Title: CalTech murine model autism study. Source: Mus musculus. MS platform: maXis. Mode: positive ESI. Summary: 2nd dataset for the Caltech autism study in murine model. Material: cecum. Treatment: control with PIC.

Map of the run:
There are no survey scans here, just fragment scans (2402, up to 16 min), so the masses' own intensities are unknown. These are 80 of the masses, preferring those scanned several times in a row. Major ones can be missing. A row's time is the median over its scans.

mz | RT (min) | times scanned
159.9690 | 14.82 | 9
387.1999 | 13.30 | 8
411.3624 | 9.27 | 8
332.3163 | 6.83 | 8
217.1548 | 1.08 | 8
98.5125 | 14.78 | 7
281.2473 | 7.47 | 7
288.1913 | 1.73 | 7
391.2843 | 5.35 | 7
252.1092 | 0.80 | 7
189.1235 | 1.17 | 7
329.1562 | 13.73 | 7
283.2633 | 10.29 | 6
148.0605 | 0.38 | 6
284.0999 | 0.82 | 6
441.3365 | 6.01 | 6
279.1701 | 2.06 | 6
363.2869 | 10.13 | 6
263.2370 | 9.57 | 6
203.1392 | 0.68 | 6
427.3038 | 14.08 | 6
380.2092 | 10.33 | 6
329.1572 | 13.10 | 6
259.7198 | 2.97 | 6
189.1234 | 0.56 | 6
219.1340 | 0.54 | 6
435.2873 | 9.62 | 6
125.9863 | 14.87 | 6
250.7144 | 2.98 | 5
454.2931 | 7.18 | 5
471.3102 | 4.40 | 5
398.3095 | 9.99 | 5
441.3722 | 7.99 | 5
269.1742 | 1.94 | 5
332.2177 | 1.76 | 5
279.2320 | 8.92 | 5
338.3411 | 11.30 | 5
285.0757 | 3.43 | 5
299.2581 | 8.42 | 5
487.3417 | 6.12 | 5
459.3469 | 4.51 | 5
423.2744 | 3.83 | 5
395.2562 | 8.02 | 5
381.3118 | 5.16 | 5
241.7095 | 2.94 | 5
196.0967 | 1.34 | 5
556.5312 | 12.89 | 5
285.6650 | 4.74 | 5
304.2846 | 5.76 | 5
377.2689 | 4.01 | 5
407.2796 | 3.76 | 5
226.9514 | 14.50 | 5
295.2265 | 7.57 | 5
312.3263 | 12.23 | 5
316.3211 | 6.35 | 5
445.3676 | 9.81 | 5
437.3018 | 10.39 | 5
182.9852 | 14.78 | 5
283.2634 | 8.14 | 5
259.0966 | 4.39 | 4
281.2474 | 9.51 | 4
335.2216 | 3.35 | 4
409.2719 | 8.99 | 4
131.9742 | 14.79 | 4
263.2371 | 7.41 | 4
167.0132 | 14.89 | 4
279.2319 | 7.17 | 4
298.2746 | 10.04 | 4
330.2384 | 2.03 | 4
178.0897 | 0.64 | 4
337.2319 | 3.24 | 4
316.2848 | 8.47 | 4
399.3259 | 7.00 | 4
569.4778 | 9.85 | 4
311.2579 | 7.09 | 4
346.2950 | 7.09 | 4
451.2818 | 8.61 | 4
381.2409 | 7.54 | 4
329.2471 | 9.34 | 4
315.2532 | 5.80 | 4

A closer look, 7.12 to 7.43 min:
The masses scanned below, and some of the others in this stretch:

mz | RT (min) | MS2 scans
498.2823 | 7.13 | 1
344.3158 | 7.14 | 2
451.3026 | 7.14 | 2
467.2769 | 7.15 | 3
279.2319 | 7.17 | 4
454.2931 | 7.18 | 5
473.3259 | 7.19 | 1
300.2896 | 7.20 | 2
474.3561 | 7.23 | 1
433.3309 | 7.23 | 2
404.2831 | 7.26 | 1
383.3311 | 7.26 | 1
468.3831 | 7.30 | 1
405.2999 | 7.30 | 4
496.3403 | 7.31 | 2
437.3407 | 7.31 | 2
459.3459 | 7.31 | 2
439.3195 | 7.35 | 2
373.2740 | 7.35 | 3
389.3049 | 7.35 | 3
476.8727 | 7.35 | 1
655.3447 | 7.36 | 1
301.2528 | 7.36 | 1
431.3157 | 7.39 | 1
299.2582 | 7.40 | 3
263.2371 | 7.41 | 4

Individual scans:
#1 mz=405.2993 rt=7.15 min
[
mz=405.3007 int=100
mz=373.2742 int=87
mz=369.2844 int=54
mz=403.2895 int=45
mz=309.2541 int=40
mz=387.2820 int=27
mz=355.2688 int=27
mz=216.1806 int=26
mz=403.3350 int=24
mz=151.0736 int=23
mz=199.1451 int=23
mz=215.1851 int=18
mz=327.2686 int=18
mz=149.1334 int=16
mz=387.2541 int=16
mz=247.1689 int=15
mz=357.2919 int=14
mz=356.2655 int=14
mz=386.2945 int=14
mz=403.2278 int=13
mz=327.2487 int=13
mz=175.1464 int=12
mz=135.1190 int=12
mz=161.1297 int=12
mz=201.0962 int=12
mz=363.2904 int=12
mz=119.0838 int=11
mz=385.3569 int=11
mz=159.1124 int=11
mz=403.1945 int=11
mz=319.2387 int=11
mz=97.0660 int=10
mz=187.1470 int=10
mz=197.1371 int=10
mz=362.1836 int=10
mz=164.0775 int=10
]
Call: Ion formula probably C25H41O4+. Some main peaks are unassigned, so the spectrum may be mixed.

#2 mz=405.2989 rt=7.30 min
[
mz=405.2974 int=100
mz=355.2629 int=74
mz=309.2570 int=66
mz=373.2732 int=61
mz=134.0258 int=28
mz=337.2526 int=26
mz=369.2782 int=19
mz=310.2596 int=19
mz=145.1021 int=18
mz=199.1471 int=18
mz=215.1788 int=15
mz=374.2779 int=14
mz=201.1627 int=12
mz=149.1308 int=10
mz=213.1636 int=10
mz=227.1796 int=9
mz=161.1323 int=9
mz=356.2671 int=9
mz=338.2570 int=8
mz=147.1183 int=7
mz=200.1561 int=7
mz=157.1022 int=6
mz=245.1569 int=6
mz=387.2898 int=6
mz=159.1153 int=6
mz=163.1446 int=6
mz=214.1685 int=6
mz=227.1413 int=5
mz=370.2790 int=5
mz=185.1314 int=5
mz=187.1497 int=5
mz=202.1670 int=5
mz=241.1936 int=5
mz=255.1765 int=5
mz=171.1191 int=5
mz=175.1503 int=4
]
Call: Tentative: methyl (3alpha)-3-hydroxy-12-oxocholan-24-oate (C25H40O4, [M+H]+), COC(=O)CCC(C)C1CCC2C3CCC4CC(O)CCC4(C)C3CC(=O)C12C, or a close isomer. Class: Lipids and lipid-like molecules / Steroids and steroid derivatives.
Peak assignments: 145.1021 C11H13+ | 157.1022 C12H13+ | 161.1323 C12H17+ | 185.1314 C14H17+ | 199.1471 C15H19+ | 201.1627 C15H21+ | 213.1636 C16H21+ | 215.1788 C16H23+ | 227.1796 C17H23+ | 241.1936 C18H25+ | 309.2570 C23H33+ | 337.2526 C24H33O+ | 355.2629 C24H35O2+ | 369.2782 C25H37O2+ (2 H2O lost) | 373.2732 C24H37O3+ (CH4O lost) | 387.2898 C25H39O3+ (H2O lost) | 405.2974 C25H41O4+ precursor

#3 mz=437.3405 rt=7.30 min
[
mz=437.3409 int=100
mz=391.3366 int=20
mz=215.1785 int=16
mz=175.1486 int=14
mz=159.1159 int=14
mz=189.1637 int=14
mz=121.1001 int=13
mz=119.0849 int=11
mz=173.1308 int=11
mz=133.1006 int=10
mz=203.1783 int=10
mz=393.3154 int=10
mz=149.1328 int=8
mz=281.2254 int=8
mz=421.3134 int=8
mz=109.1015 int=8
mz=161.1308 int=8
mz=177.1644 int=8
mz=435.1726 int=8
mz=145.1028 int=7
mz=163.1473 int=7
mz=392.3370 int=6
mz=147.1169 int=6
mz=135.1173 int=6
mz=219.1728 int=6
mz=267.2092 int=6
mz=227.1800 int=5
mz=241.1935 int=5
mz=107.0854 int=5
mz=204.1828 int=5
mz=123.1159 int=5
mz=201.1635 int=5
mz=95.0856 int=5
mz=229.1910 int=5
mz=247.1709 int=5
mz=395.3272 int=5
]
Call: Composition C30H45O2+; not identified further. Confidence 1.00. Class: Prenol lipids.
Peak assignments: 95.0856 C7H11+ | 107.0854 C8H11+ | 109.1015 C8H13+ | 119.0849 C9H11+ | 121.1001 C9H13+ | 123.1159 C9H15+ | 133.1006 C10H13+ | 135.1173 C10H15+ | 147.1169 C11H15+ | 149.1328 C11H17+ | 159.1159 C12H15+ | 163.1473 C12H19+ | 175.1486 C13H19+ | 177.1644 C13H21+ | 189.1637 C14H21+ | 201.1635 C15H21+ | 203.1783 C15H23+ | 215.1785 C16H23+ | 219.1728 C15H23O+ | 227.1800 C17H23+ | 241.1935 C18H25+ | 247.1709 C16H23O2+ | 267.2092 C20H27+ | 281.2254 C21H29+ | 391.3366 C29H43+ (CH2O2 lost) | 393.3154 C28H41O+ (C2H4O lost) | 421.3134 C29H41O2+ (CH4 lost) | 437.3409 C30H45O2+ precursor

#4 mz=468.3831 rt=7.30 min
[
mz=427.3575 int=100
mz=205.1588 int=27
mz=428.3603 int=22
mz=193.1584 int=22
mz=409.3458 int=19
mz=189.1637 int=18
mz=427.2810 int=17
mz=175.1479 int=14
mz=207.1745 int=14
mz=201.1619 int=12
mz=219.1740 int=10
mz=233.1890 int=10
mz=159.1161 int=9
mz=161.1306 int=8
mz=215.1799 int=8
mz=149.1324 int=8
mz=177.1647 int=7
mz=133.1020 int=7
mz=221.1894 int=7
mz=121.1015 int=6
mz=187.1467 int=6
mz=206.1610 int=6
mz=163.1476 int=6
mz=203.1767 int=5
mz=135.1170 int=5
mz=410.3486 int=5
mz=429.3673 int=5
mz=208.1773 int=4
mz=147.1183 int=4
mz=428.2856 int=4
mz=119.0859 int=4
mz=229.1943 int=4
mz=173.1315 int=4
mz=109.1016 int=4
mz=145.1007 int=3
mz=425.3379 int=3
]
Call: Ion formula probably C31H50NO2+. Another ion of the same compound would help confirm this. Confidence 0.74.
Peak assignments: 119.0859 C9H11+ | 121.1015 C9H13+ | 133.1020 C10H13+ | 135.1170 C10H15+ | 149.1324 C11H17+ | 159.1161 C12H15+ | 163.1476 C12H19+ | 175.1479 C13H19+ | 177.1647 C13H21+ | 187.1467 C14H19+ | 189.1637 C14H21+ | 193.1584 C13H21O+ | 205.1588 C14H21O+ | 207.1745 C14H23O+ | 215.1799 C16H23+ | 219.1740 C15H23O+ | 221.1894 C15H25O+ | 229.1943 C17H25+ | 233.1890 C16H25O+ | 409.3458 C29H45O+ (C2H5NO lost) | 427.3575 C29H47O2+ (C2H3N lost)

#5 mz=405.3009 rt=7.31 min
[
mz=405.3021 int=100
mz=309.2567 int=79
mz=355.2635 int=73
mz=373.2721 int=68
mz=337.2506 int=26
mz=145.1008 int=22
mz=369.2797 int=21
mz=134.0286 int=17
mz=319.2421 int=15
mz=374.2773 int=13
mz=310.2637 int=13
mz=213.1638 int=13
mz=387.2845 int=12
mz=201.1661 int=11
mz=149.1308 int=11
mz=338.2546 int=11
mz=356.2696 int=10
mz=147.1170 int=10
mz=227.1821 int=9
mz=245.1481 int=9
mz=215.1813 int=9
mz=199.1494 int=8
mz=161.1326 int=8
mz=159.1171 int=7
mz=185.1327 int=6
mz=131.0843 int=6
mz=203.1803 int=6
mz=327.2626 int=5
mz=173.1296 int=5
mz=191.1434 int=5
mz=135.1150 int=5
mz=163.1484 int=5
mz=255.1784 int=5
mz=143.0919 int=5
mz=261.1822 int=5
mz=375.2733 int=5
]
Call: Level 3: C25H40O4 | [M+H]+ | methyl (3alpha)-3-hydroxy-12-oxocholan-24-oate or isomer | COC(=O)CCC(C)C1CCC2C3CCC4CC(O)CCC4(C)C3CC(=O)C12C. (Lipids and lipid-like molecules > Steroids and steroid derivatives).
Peak assignments: 131.0843 C10H11+ | 145.1008 C11H13+ | 147.1170 C11H15+ | 159.1171 C12H15+ | 161.1326 C12H17+ | 163.1484 C12H19+ | 185.1327 C14H17+ | 199.1494 C15H19+ | 213.1638 C16H21+ | 309.2567 C23H33+ | 319.2421 C24H31+ | 337.2506 C24H33O+ | 355.2635 C24H35O2+ | 369.2797 C25H37O2+ (2 H2O lost) | 373.2721 C24H37O3+ (CH4O lost) | 405.3021 C25H41O4+ precursor

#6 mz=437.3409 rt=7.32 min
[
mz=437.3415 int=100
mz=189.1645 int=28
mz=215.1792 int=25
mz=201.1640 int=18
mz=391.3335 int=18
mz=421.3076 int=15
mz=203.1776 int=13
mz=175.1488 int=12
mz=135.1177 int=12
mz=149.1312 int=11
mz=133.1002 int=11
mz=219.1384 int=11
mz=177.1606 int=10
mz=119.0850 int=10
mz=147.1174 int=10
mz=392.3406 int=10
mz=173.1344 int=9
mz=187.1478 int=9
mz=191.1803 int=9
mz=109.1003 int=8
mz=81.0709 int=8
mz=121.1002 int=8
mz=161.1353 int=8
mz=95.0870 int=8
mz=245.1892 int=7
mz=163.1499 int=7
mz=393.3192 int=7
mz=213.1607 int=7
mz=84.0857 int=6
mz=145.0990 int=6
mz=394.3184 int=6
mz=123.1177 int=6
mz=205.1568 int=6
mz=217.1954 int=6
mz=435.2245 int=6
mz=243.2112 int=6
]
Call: Composition C30H45O2+; not identified further. Confidence 1.00. Class: Prenol lipids.
Peak assignments: 81.0709 C6H9+ | 109.1003 C8H13+ | 119.0850 C9H11+ | 121.1002 C9H13+ | 123.1177 C9H15+ | 133.1002 C10H13+ | 135.1177 C10H15+ | 147.1174 C11H15+ | 149.1312 C11H17+ | 175.1488 C13H19+ | 187.1478 C14H19+ | 189.1645 C14H21+ | 191.1803 C14H23+ | 201.1640 C15H21+ | 215.1792 C16H23+ | 217.1954 C16H25+ | 219.1384 C14H19O2+ | 243.2112 C18H27+ | 245.1892 C17H25O+ | 391.3335 C29H43+ (CH2O2 lost) | 421.3076 C29H41O2+ (CH4 lost) | 437.3415 C30H45O2+ precursor

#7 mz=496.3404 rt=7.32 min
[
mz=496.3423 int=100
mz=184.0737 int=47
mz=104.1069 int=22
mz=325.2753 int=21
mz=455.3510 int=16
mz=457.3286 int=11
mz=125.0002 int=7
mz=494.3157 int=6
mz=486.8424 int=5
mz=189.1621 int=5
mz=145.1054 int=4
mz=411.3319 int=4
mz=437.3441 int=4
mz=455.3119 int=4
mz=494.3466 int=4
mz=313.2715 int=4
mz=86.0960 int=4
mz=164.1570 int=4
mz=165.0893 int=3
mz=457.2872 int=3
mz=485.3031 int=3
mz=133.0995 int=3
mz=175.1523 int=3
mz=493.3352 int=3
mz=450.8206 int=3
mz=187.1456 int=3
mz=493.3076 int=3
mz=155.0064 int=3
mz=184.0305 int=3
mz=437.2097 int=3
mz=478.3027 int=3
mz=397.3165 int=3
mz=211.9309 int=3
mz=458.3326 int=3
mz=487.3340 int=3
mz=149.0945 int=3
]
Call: lysophosphatidylcholine; LPC 16:0; C24H50NO7P; [M+H]+.
Peak assignments: 86.0960 C5H12N+ | 104.1069 C5H14NO+ | 125.0002 C2H6O4P+ | 184.0737 C5H15NO4P+ | 313.2715 C19H37O3+ | 325.2753 C20H37O3+ | 455.3119 C22H48O7P+ (C2H3N lost) | 457.3286 C22H50O7P+ (C2HN lost) | 496.3423 C24H51NO7P+ precursor

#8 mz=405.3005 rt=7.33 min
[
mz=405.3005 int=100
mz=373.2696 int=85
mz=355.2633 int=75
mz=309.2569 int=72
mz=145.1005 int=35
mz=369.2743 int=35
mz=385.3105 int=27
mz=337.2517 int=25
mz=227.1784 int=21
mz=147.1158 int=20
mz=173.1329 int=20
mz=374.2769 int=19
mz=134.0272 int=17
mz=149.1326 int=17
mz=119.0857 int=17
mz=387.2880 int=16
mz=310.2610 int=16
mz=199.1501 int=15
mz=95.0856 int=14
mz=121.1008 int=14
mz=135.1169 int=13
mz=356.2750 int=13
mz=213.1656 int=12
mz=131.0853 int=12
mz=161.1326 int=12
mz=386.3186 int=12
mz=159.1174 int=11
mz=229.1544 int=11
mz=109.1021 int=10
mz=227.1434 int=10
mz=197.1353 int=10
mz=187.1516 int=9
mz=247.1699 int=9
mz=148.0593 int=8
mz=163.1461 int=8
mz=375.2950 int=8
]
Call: Composition C25H41O4+; not identified further. Confidence 1.00. Class: Steroids and steroid derivatives.
Peak assignments: 95.0856 C7H11+ | 109.1021 C8H13+ | 119.0857 C9H11+ | 121.1008 C9H13+ | 131.0853 C10H11+ | 135.1169 C10H15+ | 145.1005 C11H13+ | 147.1158 C11H15+ | 149.1326 C11H17+ | 159.1174 C12H15+ | 161.1326 C12H17+ | 173.1329 C13H17+ | 227.1784 C17H23+ | 247.1699 C16H23O2+ | 309.2569 C23H33+ | 337.2517 C24H33O+ | 355.2633 C24H35O2+ | 387.2880 C25H39O3+ (H2O lost) | 405.3005 C25H41O4+ precursor

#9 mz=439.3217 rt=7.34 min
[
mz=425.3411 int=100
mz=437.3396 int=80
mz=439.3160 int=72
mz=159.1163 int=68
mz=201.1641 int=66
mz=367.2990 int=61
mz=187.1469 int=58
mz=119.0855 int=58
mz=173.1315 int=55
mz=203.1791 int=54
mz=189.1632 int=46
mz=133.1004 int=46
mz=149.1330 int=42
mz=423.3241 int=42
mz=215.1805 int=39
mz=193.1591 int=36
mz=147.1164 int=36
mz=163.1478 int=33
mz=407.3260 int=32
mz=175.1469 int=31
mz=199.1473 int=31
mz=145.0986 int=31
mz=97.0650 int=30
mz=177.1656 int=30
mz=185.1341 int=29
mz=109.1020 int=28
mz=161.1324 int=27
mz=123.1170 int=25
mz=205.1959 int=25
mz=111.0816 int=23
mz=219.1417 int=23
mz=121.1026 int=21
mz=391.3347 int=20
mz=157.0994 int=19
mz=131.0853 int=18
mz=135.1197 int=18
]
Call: Low-mass fragments fit 163.1478 C12H19+, 161.1324 C12H17+, 149.1330 C11H17+, 147.1164 C11H15+, 131.0853 C10H11+, 123.1170 C9H15+, 119.0855 C9H11+, 111.0816 C7H11O+, 109.1020 C8H13+.

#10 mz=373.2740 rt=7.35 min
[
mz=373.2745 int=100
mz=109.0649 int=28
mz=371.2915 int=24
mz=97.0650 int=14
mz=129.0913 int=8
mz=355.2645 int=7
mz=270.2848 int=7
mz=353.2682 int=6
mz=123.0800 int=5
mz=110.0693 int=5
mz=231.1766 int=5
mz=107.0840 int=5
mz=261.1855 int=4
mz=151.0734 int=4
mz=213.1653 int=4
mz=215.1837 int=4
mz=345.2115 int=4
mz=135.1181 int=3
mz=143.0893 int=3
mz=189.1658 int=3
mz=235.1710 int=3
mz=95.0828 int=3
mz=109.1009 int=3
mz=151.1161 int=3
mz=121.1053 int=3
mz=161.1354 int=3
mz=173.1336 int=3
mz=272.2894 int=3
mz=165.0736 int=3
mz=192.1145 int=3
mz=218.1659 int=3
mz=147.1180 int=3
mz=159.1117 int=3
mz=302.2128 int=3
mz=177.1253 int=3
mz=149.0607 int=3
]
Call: Ion formula probably C24H37O3+.

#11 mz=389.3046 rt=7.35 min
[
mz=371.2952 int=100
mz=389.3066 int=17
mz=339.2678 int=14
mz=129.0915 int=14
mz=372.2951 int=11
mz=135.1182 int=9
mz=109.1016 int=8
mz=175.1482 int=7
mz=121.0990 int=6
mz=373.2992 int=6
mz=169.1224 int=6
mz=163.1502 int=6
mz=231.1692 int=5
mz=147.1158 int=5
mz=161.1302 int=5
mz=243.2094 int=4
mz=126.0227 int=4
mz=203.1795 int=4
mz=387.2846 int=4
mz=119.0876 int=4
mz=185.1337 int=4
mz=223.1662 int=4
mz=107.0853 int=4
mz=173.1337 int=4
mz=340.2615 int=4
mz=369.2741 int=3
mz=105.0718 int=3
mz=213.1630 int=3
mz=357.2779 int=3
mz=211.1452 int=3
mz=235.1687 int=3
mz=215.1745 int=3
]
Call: Composition C25H41O3+; not identified further. Confidence 1.00. Class: Steroids and steroid derivatives.
Peak assignments: 109.1016 C8H13+ | 129.0915 C7H13O2+ | 147.1158 C11H15+ | 169.1224 C10H17O2+ | 175.1482 C13H19+ | 203.1795 C15H23+ | 243.2094 C18H27+ | 339.2678 C24H35O+ | 371.2952 C25H39O2+ (H2O lost) | 389.3066 C25H41O3+ precursor

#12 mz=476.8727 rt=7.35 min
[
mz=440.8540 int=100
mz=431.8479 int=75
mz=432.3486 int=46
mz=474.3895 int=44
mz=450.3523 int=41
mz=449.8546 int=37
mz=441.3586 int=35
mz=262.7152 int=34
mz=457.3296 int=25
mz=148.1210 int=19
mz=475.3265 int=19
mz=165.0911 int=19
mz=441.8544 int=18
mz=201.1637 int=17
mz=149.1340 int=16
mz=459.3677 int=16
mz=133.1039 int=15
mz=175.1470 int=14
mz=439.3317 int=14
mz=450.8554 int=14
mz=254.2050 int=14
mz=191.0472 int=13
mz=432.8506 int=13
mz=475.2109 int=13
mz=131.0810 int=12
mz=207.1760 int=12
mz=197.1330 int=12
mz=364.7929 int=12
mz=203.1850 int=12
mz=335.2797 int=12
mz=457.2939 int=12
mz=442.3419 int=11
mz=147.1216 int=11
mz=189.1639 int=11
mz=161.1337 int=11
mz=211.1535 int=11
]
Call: Losses from the precursor: 2 H2O to 440.8540. Low-mass fragments fit 161.1337 C12H17+, 131.0810 C5H11N2O2+.

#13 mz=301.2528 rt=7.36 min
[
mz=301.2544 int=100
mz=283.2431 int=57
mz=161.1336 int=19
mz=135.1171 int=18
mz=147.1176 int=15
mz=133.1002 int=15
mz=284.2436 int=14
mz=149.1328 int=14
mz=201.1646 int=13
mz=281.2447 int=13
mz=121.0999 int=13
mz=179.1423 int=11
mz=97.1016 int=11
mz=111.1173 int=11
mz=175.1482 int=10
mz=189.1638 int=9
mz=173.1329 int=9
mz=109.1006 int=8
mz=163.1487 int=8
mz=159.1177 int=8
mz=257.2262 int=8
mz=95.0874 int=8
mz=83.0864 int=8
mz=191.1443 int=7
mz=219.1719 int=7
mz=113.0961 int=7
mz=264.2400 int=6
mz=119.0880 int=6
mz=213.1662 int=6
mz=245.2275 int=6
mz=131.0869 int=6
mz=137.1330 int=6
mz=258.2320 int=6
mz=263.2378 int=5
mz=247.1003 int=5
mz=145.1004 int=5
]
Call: Composition C21H33O+; not identified further. Confidence 1.00. Class: Steroids and steroid derivatives.
Peak assignments: 83.0864 C6H11+ | 97.1016 C7H13+ | 109.1006 C8H13+ | 111.1173 C8H15+ | 113.0961 C7H13O+ | 121.0999 C9H13+ | 133.1002 C10H13+ | 135.1171 C10H15+ | 137.1330 C10H17+ | 145.1004 C11H13+ | 147.1176 C11H15+ | 149.1328 C11H17+ | 159.1177 C12H15+ | 161.1336 C12H17+ | 163.1487 C12H19+ | 173.1329 C13H17+ | 175.1482 C13H19+ | 179.1423 C12H19O+ | 189.1638 C14H21+ | 191.1443 C13H19O+ | 201.1646 C15H21+ | 245.2275 C18H29+ (C3H4O lost) | 257.2262 C19H29+ (C2H4O lost) | 263.2378 C18H31O+ (C3H2 lost) | 283.2431 C21H31+ (H2O lost) | 301.2544 C21H33O+ precursor

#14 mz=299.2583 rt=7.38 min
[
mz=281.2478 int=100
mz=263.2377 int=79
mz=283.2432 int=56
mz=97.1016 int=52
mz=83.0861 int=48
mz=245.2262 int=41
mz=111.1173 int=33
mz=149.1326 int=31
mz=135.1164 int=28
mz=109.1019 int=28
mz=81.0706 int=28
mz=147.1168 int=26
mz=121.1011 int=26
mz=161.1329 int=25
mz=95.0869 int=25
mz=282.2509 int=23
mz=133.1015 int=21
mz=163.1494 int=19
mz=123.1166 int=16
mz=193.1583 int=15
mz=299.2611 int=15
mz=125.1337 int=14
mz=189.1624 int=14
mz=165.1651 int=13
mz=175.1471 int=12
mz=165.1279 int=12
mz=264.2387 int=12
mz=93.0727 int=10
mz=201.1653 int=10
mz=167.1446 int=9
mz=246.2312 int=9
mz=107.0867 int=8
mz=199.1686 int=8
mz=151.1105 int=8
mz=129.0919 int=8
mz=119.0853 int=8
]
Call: Composition C18H35O3+; not identified further. Confidence 1.00.
Peak assignments: 81.0706 C6H9+ | 83.0861 C6H11+ | 97.1016 C7H13+ | 107.0867 C8H11+ | 109.1019 C8H13+ | 111.1173 C8H15+ | 119.0853 C9H11+ | 121.1011 C9H13+ | 123.1166 C9H15+ | 125.1337 C9H17+ | 129.0919 C7H13O2+ | 133.1015 C10H13+ | 135.1164 C10H15+ | 147.1168 C11H15+ | 149.1326 C11H17+ | 151.1105 C10H15O+ | 161.1329 C12H17+ | 163.1494 C12H19+ | 165.1651 C12H21+ | 199.1686 C12H23O2+ | 201.1653 C15H21+ | 245.2262 C18H29+ (3 H2O lost) | 263.2377 C18H31O+ (2 H2O lost) | 281.2478 C18H33O2+ (H2O lost) | 299.2611 C18H35O3+ precursor

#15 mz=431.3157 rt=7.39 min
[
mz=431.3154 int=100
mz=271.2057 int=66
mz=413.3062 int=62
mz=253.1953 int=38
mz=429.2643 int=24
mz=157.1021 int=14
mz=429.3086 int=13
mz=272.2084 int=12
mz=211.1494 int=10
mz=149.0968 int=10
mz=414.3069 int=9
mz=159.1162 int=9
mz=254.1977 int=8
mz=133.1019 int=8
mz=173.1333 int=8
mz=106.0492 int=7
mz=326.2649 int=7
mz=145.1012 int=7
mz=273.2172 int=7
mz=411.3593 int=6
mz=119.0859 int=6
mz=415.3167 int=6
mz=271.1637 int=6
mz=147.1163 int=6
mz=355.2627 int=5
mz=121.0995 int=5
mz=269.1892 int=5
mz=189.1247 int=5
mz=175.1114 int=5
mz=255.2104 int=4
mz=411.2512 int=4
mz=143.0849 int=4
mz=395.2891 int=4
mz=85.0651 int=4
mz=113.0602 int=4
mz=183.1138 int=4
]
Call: Ion C27H43O4+, likely [M+H]+ of C27H42O4; structure open. Confidence 0.93. Class: Steroids and steroid derivatives.
Peak assignments: 85.0651 C5H9O+ | 113.0602 C6H9O2+ | 119.0859 C9H11+ | 133.1019 C10H13+ | 143.0849 C11H11+ | 145.1012 C11H13+ | 147.1163 C11H15+ | 149.0968 C10H13O+ | 157.1021 C12H13+ | 159.1162 C12H15+ | 173.1333 C13H17+ | 175.1114 C12H15O+ | 211.1494 C16H19+ | 253.1953 C19H25+ | 255.2104 C19H27+ | 269.1892 C19H25O+ | 271.2057 C19H27O+ | 355.2627 C24H35O2+ (C3H8O2 lost) | 413.3062 C27H41O3+ (H2O lost) | 431.3154 C27H43O4+ precursor

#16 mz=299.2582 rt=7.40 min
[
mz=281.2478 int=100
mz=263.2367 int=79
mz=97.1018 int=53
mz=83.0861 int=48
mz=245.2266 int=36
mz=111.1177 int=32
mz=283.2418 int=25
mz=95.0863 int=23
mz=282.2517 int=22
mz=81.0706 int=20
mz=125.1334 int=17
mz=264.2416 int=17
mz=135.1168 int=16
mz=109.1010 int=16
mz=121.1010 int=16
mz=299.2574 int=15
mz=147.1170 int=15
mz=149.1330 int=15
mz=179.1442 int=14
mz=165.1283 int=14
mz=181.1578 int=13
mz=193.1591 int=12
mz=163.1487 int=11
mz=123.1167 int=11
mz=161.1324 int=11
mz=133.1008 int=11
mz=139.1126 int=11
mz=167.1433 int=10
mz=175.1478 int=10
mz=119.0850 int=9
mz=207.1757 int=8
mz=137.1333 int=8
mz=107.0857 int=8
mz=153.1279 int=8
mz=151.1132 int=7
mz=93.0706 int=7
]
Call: Composition C18H35O3+; not identified further. Confidence 1.00.
Peak assignments: 81.0706 C6H9+ | 83.0861 C6H11+ | 93.0706 C7H9+ | 95.0863 C7H11+ | 97.1018 C7H13+ | 107.0857 C8H11+ | 109.1010 C8H13+ | 111.1177 C8H15+ | 119.0850 C9H11+ | 121.1010 C9H13+ | 123.1167 C9H15+ | 125.1334 C9H17+ | 133.1008 C10H13+ | 135.1168 C10H15+ | 137.1333 C10H17+ | 139.1126 C9H15O+ | 147.1170 C11H15+ | 149.1330 C11H17+ | 153.1279 C10H17O+ | 161.1324 C12H17+ | 163.1487 C12H19+ | 167.1433 C11H19O+ | 181.1578 C12H21O+ | 245.2266 C18H29+ (3 H2O lost) | 263.2367 C18H31O+ (2 H2O lost) | 281.2478 C18H33O2+ (H2O lost) | 299.2574 C18H35O3+ precursor

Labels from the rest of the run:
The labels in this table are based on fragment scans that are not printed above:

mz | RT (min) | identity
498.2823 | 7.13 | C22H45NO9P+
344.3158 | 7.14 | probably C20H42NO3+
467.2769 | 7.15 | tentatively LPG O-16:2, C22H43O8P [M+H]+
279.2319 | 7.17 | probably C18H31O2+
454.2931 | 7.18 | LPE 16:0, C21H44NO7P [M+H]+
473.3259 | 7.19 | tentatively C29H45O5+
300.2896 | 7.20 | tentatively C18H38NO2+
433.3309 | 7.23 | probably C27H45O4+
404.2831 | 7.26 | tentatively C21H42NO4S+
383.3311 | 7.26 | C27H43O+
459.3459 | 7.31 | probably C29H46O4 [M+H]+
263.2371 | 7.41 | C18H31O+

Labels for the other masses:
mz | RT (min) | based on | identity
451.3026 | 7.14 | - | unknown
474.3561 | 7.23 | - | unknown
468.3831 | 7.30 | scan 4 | tentatively C31H50NO2+
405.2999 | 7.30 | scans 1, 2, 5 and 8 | tentatively methyl (3alpha)-3-hydroxy-12-oxocholan-24-oate or an isomer, C25H40O4 [M+H]+
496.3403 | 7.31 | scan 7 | LPC 16:0, C24H50NO7P [M+H]+
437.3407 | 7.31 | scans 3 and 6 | C30H45O2+
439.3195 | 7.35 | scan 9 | unknown
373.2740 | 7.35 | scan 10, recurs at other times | tentatively C24H37O3+ (perhaps background, or a peak's tail)
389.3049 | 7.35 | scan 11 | C25H41O3+
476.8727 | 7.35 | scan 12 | unknown
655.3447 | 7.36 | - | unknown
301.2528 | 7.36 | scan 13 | C21H33O+
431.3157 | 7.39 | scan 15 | probably C27H42O4 [M+H]+
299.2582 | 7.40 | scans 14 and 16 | C18H35O3+